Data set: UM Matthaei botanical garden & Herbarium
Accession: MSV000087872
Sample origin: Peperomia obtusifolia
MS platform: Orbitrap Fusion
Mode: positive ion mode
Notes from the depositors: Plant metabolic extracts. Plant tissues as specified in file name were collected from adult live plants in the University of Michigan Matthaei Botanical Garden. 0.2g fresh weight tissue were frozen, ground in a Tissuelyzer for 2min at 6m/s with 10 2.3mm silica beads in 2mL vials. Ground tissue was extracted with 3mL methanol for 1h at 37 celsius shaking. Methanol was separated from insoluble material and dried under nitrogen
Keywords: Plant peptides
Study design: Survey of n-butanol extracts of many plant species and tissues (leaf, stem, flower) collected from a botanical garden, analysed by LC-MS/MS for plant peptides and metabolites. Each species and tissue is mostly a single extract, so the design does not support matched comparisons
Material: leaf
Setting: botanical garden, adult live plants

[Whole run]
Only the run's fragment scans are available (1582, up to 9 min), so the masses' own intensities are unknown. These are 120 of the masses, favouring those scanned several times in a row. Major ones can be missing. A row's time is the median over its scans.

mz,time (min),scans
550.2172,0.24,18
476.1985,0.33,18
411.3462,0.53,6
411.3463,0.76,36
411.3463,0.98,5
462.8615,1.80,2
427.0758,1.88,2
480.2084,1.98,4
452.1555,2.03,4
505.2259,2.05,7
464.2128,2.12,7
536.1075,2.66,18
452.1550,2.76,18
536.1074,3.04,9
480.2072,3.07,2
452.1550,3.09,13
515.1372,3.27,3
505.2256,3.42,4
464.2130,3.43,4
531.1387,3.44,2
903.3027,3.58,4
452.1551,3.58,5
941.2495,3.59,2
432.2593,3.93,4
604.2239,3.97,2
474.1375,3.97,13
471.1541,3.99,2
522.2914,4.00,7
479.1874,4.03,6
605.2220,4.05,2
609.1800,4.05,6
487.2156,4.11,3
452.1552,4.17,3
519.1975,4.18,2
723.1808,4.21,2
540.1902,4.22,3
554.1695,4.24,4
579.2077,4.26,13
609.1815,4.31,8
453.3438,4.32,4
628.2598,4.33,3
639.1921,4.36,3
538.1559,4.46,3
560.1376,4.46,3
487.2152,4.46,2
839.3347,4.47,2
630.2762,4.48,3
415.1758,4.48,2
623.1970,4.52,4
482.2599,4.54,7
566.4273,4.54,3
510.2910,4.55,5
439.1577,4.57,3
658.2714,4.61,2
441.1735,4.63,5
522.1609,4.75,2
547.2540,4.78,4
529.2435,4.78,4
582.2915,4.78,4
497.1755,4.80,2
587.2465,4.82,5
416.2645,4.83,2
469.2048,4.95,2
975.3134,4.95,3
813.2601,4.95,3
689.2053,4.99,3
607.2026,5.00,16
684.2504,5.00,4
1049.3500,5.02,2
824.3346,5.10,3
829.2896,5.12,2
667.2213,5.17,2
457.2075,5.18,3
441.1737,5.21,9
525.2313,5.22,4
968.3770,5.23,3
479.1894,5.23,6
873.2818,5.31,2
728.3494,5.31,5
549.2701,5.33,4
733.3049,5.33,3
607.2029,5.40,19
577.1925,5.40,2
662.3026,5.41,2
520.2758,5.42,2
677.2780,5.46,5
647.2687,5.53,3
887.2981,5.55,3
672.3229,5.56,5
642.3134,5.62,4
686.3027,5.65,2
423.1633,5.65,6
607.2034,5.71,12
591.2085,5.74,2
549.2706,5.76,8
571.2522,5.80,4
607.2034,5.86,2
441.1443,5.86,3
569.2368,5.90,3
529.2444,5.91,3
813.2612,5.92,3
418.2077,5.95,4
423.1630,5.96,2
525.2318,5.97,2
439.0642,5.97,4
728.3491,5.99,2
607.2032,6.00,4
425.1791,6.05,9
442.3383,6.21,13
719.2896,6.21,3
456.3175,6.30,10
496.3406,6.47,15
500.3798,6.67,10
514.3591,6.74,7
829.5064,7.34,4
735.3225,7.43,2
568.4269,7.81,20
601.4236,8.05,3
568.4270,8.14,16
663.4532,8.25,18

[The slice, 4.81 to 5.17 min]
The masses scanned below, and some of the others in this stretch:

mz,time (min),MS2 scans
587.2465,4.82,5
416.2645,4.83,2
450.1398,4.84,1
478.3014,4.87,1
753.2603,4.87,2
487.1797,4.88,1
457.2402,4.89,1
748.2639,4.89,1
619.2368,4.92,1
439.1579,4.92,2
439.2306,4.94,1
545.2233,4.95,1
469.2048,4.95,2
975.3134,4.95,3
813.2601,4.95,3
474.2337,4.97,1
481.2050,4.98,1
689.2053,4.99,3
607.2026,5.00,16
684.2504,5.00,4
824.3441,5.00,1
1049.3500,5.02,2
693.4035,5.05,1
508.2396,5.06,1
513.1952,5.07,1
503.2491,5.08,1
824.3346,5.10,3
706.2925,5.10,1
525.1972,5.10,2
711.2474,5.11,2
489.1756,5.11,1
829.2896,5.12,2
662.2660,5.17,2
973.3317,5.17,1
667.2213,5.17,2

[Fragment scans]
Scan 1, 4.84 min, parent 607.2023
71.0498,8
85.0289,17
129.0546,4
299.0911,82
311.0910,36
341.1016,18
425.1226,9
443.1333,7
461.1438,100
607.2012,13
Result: [M+H]+ of C29H34O14; probably embinin, COc1ccc(-c2cc(=O)c3c(O)c(C4OC(CO)C(O)C(O)C4OC4OC(C)C(O)C(O)C4O)c(OC)cc3o2)cc1 or a near isomer. Confidence 0.80.
Peak formulas, by exact mass:
  607.2012 C29H35O14+ precursor
  461.1438 C23H25O10+
  443.1333 C23H23O9+
  425.1226 C23H21O8+
  341.1016 C19H17O6+
  311.0910 C18H15O5+
  299.0911 C17H15O5+
  129.0546 C6H9O3+
  85.0289 C4H5O2+
  71.0498 C4H7O+

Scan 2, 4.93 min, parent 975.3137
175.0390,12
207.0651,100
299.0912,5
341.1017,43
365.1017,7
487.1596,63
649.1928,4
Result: Ion C46H55O23+, likely [M+H]+ of C46H54O23; structure open. Confidence 0.92. Class: Flavonoids.
Peak formulas, by exact mass:
  649.1928 C34H33O13+
  487.1596 C25H27O10+
  365.1017 C21H17O6+
  341.1017 C19H17O6+
  299.0912 C17H15O5+
  207.0651 C11H11O4+
  175.0390 C10H7O3+

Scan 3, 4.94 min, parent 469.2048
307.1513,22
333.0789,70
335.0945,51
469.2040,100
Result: Ion C21H34NaO10+, likely [M+Na]+ of C21H34O10; structure open. Confidence 0.98.
Chance of each structure for C21H34O10 [M+Na]+:
  10% CC1(C)C2CC=C(COC3OC(COC4OC(CO)C(O)C4O)C(O)C(O)C3O)C1C2
  7% CC1(C)C2CC=C(COC3OC(COC4OCC(O)C(O)C4O)C(O)C(O)C3O)C1C2
  83% none of these
Peak formulas, by exact mass:
  469.2040 C21H34NaO10+ precursor
  335.0945 C11H20NaO10+
  333.0789 C11H18NaO10+
  307.1513 C15H24NaO5+

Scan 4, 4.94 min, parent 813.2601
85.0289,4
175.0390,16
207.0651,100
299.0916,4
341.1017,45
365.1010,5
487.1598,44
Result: Ion C40H45O18+, likely [M+H]+ of C40H44O18; structure open. Confidence 0.99.
Peak formulas, by exact mass:
  487.1598 C25H27O10+
  365.1010 C21H17O6+
  341.1017 C19H17O6+
  299.0916 C17H15O5+
  207.0651 C11H11O4+
  175.0390 C10H7O3+
  85.0289 C4H5O2+

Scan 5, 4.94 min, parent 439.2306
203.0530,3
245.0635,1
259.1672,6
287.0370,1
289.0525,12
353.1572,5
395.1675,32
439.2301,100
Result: Ion formula probably C21H36NaO8+. Confidence 0.53.
Chance of each structure for C21H36O8 [M+Na]+:
  20% CC1C(=O)CC(O)C2(C)CCC(C(C)(C)OC3OC(CO)C(O)C(O)C3O)CC12
  5% CC1C(=O)CCC2(O)CCC(C(C)(C)OC3OC(CO)C(O)C(O)C3O)CC12C
  75% none of these
Peak formulas, by exact mass:
  439.2301 C21H36NaO8+ precursor
  395.1675 C18H28NaO8+ (loss of C3H8)
  353.1572 C16H26NaO7+ (loss of C5H10O)
  259.1672 C15H24NaO2+
  245.0635 C8H14NaO7+
  203.0530 C6H12NaO6+

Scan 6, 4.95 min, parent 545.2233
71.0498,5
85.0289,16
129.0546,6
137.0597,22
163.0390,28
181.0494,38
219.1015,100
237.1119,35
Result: The ion is C25H37O13+. Confidence 0.98.
Peak formulas, by exact mass:
  237.1119 C13H17O4+
  219.1015 C13H15O3+
  181.0494 C9H9O4+
  163.0390 C9H7O3+
  137.0597 C8H9O2+
  129.0546 C6H9O3+
  85.0289 C4H5O2+
  71.0498 C4H7O+

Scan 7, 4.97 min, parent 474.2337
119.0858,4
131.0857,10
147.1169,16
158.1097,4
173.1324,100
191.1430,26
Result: Ion C22H36NO10+, likely [M+NH4]+ of C22H32O10; structure open. Confidence 0.94.
Peak formulas, by exact mass:
  191.1430 C13H19O+
  173.1324 C13H17+
  147.1169 C11H15+
  131.0857 C10H11+
  119.0858 C9H11+

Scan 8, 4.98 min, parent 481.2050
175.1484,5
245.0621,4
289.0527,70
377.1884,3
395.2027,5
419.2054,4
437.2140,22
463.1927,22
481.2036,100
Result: Ion C22H34NaO10+, likely [M+Na]+ of C22H34O10; structure open. Confidence 0.99.
Chance of each structure for C22H34O10 [M+Na]+:
  10% CC1=CC(O)CC(C)(C)C1C=CC(C)OC1OC(COC(=O)CC(=O)O)C(O)C(O)C1O (in silico)
  4% CC1=C(C=CC(C)O)C(C)(C)CC(OC2OC(COC(=O)CC(=O)O)C(O)C(O)C2O)C1 (in silico)
  86% none of these
Peak formulas, by exact mass:
  481.2036 C22H34NaO10+ precursor
  463.1927 C22H32NaO9+ (loss of H2O)
  437.2140 C21H34NaO8+ (loss of CO2)
  419.2054 C21H32NaO7+ (loss of CH2O3)
  395.2027 C19H32NaO7+ (loss of C3H2O3)
  289.0527 C9H14NaO9+
  245.0621 C8H14NaO7+
  175.1484 C13H19+

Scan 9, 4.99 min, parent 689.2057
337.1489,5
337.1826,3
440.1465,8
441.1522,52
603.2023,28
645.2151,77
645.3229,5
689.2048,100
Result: Ion C31H38NaO16+, likely [M+Na]+ of C31H38O16; structure open. Confidence 0.96.
Peak formulas, by exact mass:
  689.2048 C31H38NaO16+ precursor
  645.2151 C30H38NaO14+ (loss of CO2)
  603.2023 C28H36NaO13+ (loss of C3H2O3)
  337.1489 C14H25O9+

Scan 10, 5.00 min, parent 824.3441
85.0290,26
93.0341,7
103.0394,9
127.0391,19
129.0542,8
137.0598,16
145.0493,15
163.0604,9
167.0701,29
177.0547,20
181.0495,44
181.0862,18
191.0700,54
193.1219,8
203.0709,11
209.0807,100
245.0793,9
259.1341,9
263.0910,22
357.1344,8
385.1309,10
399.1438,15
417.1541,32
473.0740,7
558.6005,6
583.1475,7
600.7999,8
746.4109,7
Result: Low-mass fragments fit 127.0391 C6H7O3+, 103.0394 C4H7O3+, 93.0341 C6H5O+, 85.0290 C4H5O2+.

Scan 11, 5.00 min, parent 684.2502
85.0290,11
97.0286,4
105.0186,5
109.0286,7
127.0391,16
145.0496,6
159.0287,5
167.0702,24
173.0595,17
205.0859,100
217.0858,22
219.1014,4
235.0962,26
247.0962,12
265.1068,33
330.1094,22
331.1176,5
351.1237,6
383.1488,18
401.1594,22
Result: Comes out with scan 9, and the two masses fit one molecule, C31H38O16, as [M+Na]+ there and [M+NH4]+ here. So this ion is probably C31H42NO16+.
Chance of each structure for C31H38O16 [M+NH4]+:
  22% COc1cc(C2OCC3C(c4cc(OC)c(OC5OC(COC(=O)CC(=O)O)C(O)C(O)C5O)c(OC)c4)OCC23)cc(OC)c1O (in silico)
  78% none of these
Peak formulas, by exact mass:
  401.1594 C22H25O7+
  383.1488 C22H23O6+
  351.1237 C21H19O5+
  331.1176 C18H19O6+
  330.1094 C18H18O6+•
  265.1068 C14H17O5+
  247.0962 C14H15O4+
  235.0962 C13H15O4+
  219.1014 C13H15O3+
  217.0858 C13H13O3+
  205.0859 C12H13O3+
  173.0595 C11H9O2+
  167.0702 C9H11O3+
  159.0287 C6H7O5+
  145.0496 C6H9O4+
  127.0391 C6H7O3+
  109.0286 C6H5O2+
  105.0186 C3H5O4+
  97.0286 C5H5O2+
  85.0290 C4H5O2+

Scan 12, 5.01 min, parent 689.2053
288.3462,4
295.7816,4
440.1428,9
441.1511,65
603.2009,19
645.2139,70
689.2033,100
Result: Ion C31H38NaO16+, likely [M+Na]+ of C31H38O16; structure open. Confidence 0.96. Class: Lignan glycosides.
Peak formulas, by exact mass:
  689.2033 C31H38NaO16+ precursor
  645.2139 C30H38NaO14+ (loss of CO2)
  441.1511 C22H26NaO8+
  440.1428 C22H25NaO8+•

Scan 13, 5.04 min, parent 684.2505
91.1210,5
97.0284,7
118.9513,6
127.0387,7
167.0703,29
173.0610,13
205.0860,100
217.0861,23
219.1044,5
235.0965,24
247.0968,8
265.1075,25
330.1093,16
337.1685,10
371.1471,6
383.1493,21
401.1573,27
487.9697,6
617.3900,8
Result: Appears at about the same time as scan 9, and together they fit one molecule, C31H38O16, as [M+Na]+ there and [M+NH4]+ here. That would make the ion C31H42NO16+.
Chance of each structure for C31H38O16 [M+NH4]+:
  22% COc1cc(C2OCC3C(c4cc(OC)c(OC5OC(COC(=O)CC(=O)O)C(O)C(O)C5O)c(OC)c4)OCC23)cc(OC)c1O (in silico)
  78% none of these
Peak formulas, by exact mass:
  383.1493 C22H23O6+
  371.1471 C21H23O6+
  330.1093 C18H18O6+•
  265.1075 C14H17O5+
  247.0968 C14H15O4+
  235.0965 C13H15O4+
  217.0861 C13H13O3+
  205.0860 C12H13O3+
  167.0703 C9H11O3+
  127.0387 C6H7O3+
  97.0284 C5H5O2+

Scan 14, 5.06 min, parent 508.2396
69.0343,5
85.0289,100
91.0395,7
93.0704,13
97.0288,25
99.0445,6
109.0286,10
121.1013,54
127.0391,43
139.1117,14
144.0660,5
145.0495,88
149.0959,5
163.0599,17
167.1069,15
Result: Ion C22H38NO12+, likely [M+NH4]+ of C22H34O12; structure open. Confidence 0.98. Class: Organooxygen compounds.
Chance of each structure for C22H34O12 [M+NH4]+:
  21% jasminoside R, CC1=C(C(=O)OC2OC(COC3OC(CO)C(O)C(O)C3O)C(O)C(O)C2O)C(C)(C)CC=C1
  6% CCC=CCC=CC=CC(=O)OC1OC(CO)C(O)C(O)C1OC1OC(CO)C(O)C(O)C1O
  73% none of these
Peak formulas, by exact mass:
  167.1069 C10H15O2+
  163.0599 C6H11O5+
  149.0959 C10H13O+
  145.0495 C6H9O4+
  139.1117 C9H15O+
  127.0391 C6H7O3+
  121.1013 C9H13+
  109.0286 C6H5O2+
  99.0445 C5H7O2+
  97.0288 C5H5O2+
  93.0704 C7H9+
  91.0395 C3H7O3+
  85.0289 C4H5O2+
  69.0343 C4H5O+

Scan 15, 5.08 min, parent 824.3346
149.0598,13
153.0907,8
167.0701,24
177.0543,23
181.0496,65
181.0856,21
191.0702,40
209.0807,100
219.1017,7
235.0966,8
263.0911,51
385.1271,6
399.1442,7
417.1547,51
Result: Ion C39H54NO18+, likely [M+NH4]+ of C39H50O18; structure open. Confidence 0.98. Class: Lignan glycosides.
Chance of each structure for C39H50O18 [M+NH4]+:
  9% COc1cc(C2OCC3C(c4cc(OC)c(OC(CO)C(O)c5cc(OC)c(OC6OC(CO)C(O)C(O)C6O)c(OC)c5)c(OC)c4)OCC23)cc(OC)c1O
  7% COc1cc(C(O)C(CO)Oc2c(OC)cc(C3OCC4C(c5cc(OC)c(OC6OC(CO)C(O)C(O)C6O)c(OC)c5)OCC34)cc2OC)cc(OC)c1O
  84% none of these
Peak formulas, by exact mass:
  417.1547 C22H25O8+
  399.1442 C22H23O7+
  385.1271 C21H21O7+
  263.0911 C14H15O5+
  235.0966 C13H15O4+
  219.1017 C13H15O3+
  209.0807 C11H13O4+
  191.0702 C11H11O3+
  181.0856 C10H13O3+
  181.0496 C9H9O4+
  177.0543 C10H9O3+
  167.0701 C9H11O3+
  153.0907 C9H13O2+
  149.0598 C9H9O2+

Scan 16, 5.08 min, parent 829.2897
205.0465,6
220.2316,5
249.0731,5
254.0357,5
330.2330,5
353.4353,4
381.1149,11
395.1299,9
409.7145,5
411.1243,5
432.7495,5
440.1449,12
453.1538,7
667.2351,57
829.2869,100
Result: Comes out with scan 15, and the two masses fit one molecule, C39H50O18, as [M+NH4]+ there and [M+Na]+ here. The ion is then C39H50NaO18+.
Chance of each structure for C39H50O18 [M+Na]+:
  29% COc1cc(C2OCC3C(c4cc(OC)c(OC(CO)C(O)c5cc(OC)c(OC6OC(CO)C(O)C(O)C6O)c(OC)c5)c(OC)c4)OCC23)cc(OC)c1O
  7% COc1cc(C(O)C(CO)Oc2c(OC)cc(C3OCC4C(c5cc(OC)c(OC6OC(CO)C(O)C(O)C6O)c(OC)c5)OCC34)cc2OC)cc(OC)c1O
  3% COc1cc(C2OCC3C(c4cc(OC)c(OC(CO)C(O)c5ccc(OC)c(OC6OC(CO)C(O)C(O)C6O)c5OC)c(OC)c4)OCC23)cc(OC)c1O (in silico)
  61% none of these
Peak formulas, by exact mass:
  829.2869 C39H50NaO18+ precursor
  667.2351 C33H40NaO13+
  395.1299 C17H24NaO9+
  381.1149 C16H22NaO9+
  249.0731 C11H14NaO5+
  205.0465 C9H10NaO4+

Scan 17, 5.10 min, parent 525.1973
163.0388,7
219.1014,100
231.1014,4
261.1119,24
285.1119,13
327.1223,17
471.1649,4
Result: The ion is C25H33O12+. Confidence 0.96.
Peak formulas, by exact mass:
  471.1649 C25H27O9+ (loss of 3 H2O)
  327.1223 C19H19O5+
  285.1119 C17H17O4+
  261.1119 C15H17O4+
  231.1014 C14H15O3+
  219.1014 C13H15O3+
  163.0388 C9H7O3+

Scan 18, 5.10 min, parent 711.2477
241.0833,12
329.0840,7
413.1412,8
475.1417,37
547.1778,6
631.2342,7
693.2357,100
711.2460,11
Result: Formula C32H37F3N4O11 ([M+H]+), rings plus double bonds: 15. No structure assigned.
Peak formulas, by exact mass:
  711.2460 C32H38F3N4O11+ precursor
  693.2357 C32H36F3N4O10+ (loss of H2O)

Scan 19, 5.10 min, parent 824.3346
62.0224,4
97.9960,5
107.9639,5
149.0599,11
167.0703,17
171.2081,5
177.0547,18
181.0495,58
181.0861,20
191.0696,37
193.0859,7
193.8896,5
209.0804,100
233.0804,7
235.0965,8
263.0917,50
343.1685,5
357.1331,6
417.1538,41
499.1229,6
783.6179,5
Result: Ion C39H54NO18+, likely [M+NH4]+ of C39H50O18; structure open. Confidence 0.96. Class: Lignan glycosides.
Chance of each structure for C39H50O18 [M+NH4]+:
  9% COc1cc(C2OCC3C(c4cc(OC)c(OC(CO)C(O)c5cc(OC)c(OC6OC(CO)C(O)C(O)C6O)c(OC)c5)c(OC)c4)OCC23)cc(OC)c1O
  7% COc1cc(C(O)C(CO)Oc2c(OC)cc(C3OCC4C(c5cc(OC)c(OC6OC(CO)C(O)C(O)C6O)c(OC)c5)OCC34)cc2OC)cc(OC)c1O
  84% none of these
Peak formulas, by exact mass:
  499.1229 C25H23O11+
  417.1538 C22H25O8+
  357.1331 C20H21O6+
  343.1685 C24H23O2+
  263.0917 C14H15O5+
  235.0965 C13H15O4+
  233.0804 C13H13O4+
  209.0804 C11H13O4+
  193.0859 C11H13O3+
  191.0696 C11H11O3+
  181.0861 C10H13O3+
  181.0495 C9H9O4+
  177.0547 C10H9O3+
  167.0703 C9H11O3+
  149.0599 C9H9O2+

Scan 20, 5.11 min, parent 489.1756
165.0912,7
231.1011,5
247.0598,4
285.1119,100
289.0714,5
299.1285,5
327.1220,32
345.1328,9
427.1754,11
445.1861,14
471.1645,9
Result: Ion formula probably C25H29O10+. Confidence 0.84.
Peak formulas, by exact mass:
  471.1645 C25H27O9+ (loss of H2O)
  445.1861 C24H29O8+ (loss of CO2)
  427.1754 C24H27O7+ (loss of CH2O3)
  345.1328 C19H21O6+
  327.1220 C19H19O5+
  299.1285 C18H19O4+
  289.0714 C15H13O6+
  285.1119 C17H17O4+
  247.0598 C13H11O5+
  231.1011 C14H15O3+
  165.0912 C10H13O2+

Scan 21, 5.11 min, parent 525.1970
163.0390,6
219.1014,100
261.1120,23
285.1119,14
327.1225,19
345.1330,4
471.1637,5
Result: The ion is C25H33O12+. Confidence 0.96.
Peak formulas, by exact mass:
  471.1637 C25H27O9+ (loss of 3 H2O)
  345.1330 C19H21O6+
  327.1225 C19H19O5+
  285.1119 C17H17O4+
  261.1120 C15H17O4+
  219.1014 C13H15O3+
  163.0390 C9H7O3+

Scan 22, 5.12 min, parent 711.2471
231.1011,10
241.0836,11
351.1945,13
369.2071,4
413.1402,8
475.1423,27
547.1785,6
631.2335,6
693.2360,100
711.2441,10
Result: Formula C34H40F2O14 ([M+H]+), rings plus double bonds: 14. No structure assigned.
Peak formulas, by exact mass:
  711.2441 C34H41F2O14+ precursor
  693.2360 C34H39F2O13+ (loss of H2O)
  631.2335 C33H37F2O10+ (loss of CH4O4)
  351.1945 C23H27O3+
  241.0836 C16H11F2+
  231.1011 C14H15O3+

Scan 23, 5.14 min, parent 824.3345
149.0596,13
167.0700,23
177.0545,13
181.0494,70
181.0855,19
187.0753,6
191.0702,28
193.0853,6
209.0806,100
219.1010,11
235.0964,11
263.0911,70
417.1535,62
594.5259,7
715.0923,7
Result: Ion C39H54NO18+, likely [M+NH4]+ of C39H50O18; structure open. Confidence 0.96. Class: Lignan glycosides.
Chance of each structure for C39H50O18 [M+NH4]+:
  9% COc1cc(C2OCC3C(c4cc(OC)c(OC(CO)C(O)c5cc(OC)c(OC6OC(CO)C(O)C(O)C6O)c(OC)c5)c(OC)c4)OCC23)cc(OC)c1O
  7% COc1cc(C(O)C(CO)Oc2c(OC)cc(C3OCC4C(c5cc(OC)c(OC6OC(CO)C(O)C(O)C6O)c(OC)c5)OCC34)cc2OC)cc(OC)c1O
  84% none of these
Peak formulas, by exact mass:
  417.1535 C22H25O8+
  263.0911 C14H15O5+
  235.0964 C13H15O4+
  219.1010 C13H15O3+
  209.0806 C11H13O4+
  193.0853 C11H13O3+
  191.0702 C11H11O3+
  187.0753 C12H11O2+
  181.0855 C10H13O3+
  181.0494 C9H9O4+
  177.0545 C10H9O3+
  167.0700 C9H11O3+
  149.0596 C9H9O2+

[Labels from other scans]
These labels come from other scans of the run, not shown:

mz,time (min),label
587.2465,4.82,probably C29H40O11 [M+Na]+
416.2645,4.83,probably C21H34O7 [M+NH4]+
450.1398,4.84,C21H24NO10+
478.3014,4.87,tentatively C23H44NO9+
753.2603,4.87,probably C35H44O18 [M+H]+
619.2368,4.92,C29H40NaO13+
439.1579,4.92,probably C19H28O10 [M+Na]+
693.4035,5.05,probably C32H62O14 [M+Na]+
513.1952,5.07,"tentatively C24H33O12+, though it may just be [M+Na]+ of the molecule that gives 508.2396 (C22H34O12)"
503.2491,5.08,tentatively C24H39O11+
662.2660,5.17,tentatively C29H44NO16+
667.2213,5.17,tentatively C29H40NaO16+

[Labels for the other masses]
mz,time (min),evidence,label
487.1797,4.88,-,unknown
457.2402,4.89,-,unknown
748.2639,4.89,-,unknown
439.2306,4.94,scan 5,tentatively C21H36NaO8+
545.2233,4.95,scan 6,C25H37O13+
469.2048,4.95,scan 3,probably C21H34O10 [M+Na]+
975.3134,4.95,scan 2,probably C46H54O23 [M+H]+
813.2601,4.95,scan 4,probably C40H44O18 [M+H]+
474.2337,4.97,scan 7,probably C22H32O10 [M+NH4]+
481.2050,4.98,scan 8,probably C22H34O10 [M+Na]+
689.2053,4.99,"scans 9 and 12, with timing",probably [M+Na]+ of the molecule that gives 684.2504 (C31H38O16)
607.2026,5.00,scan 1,"likely embinin or an isomer, C29H34O14 [M+H]+"
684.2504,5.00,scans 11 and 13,probably C31H38O16 [M+NH4]+
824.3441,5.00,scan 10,unknown
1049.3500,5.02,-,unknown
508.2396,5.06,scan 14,probably C22H34O12 [M+NH4]+
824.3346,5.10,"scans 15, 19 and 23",probably C39H50O18 [M+NH4]+
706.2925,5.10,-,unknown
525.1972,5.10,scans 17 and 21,C25H33O12+
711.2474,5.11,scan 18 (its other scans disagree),probably C32H37F3N4O11 [M+H]+
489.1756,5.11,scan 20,tentatively C25H29O10+
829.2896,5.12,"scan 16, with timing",probably [M+Na]+ of the molecule that gives 824.3346 (C39H50O18)
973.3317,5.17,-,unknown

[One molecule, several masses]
- At 5.00 min, 2 masses probably come from one molecule, C31H38O16: 684.2504 [M+NH4]+ and 689.2053 [M+Na]+.
- At 5.10 min, 2 masses probably come from one molecule, C39H50O18: 824.3346 [M+NH4]+ and 829.2896 [M+Na]+.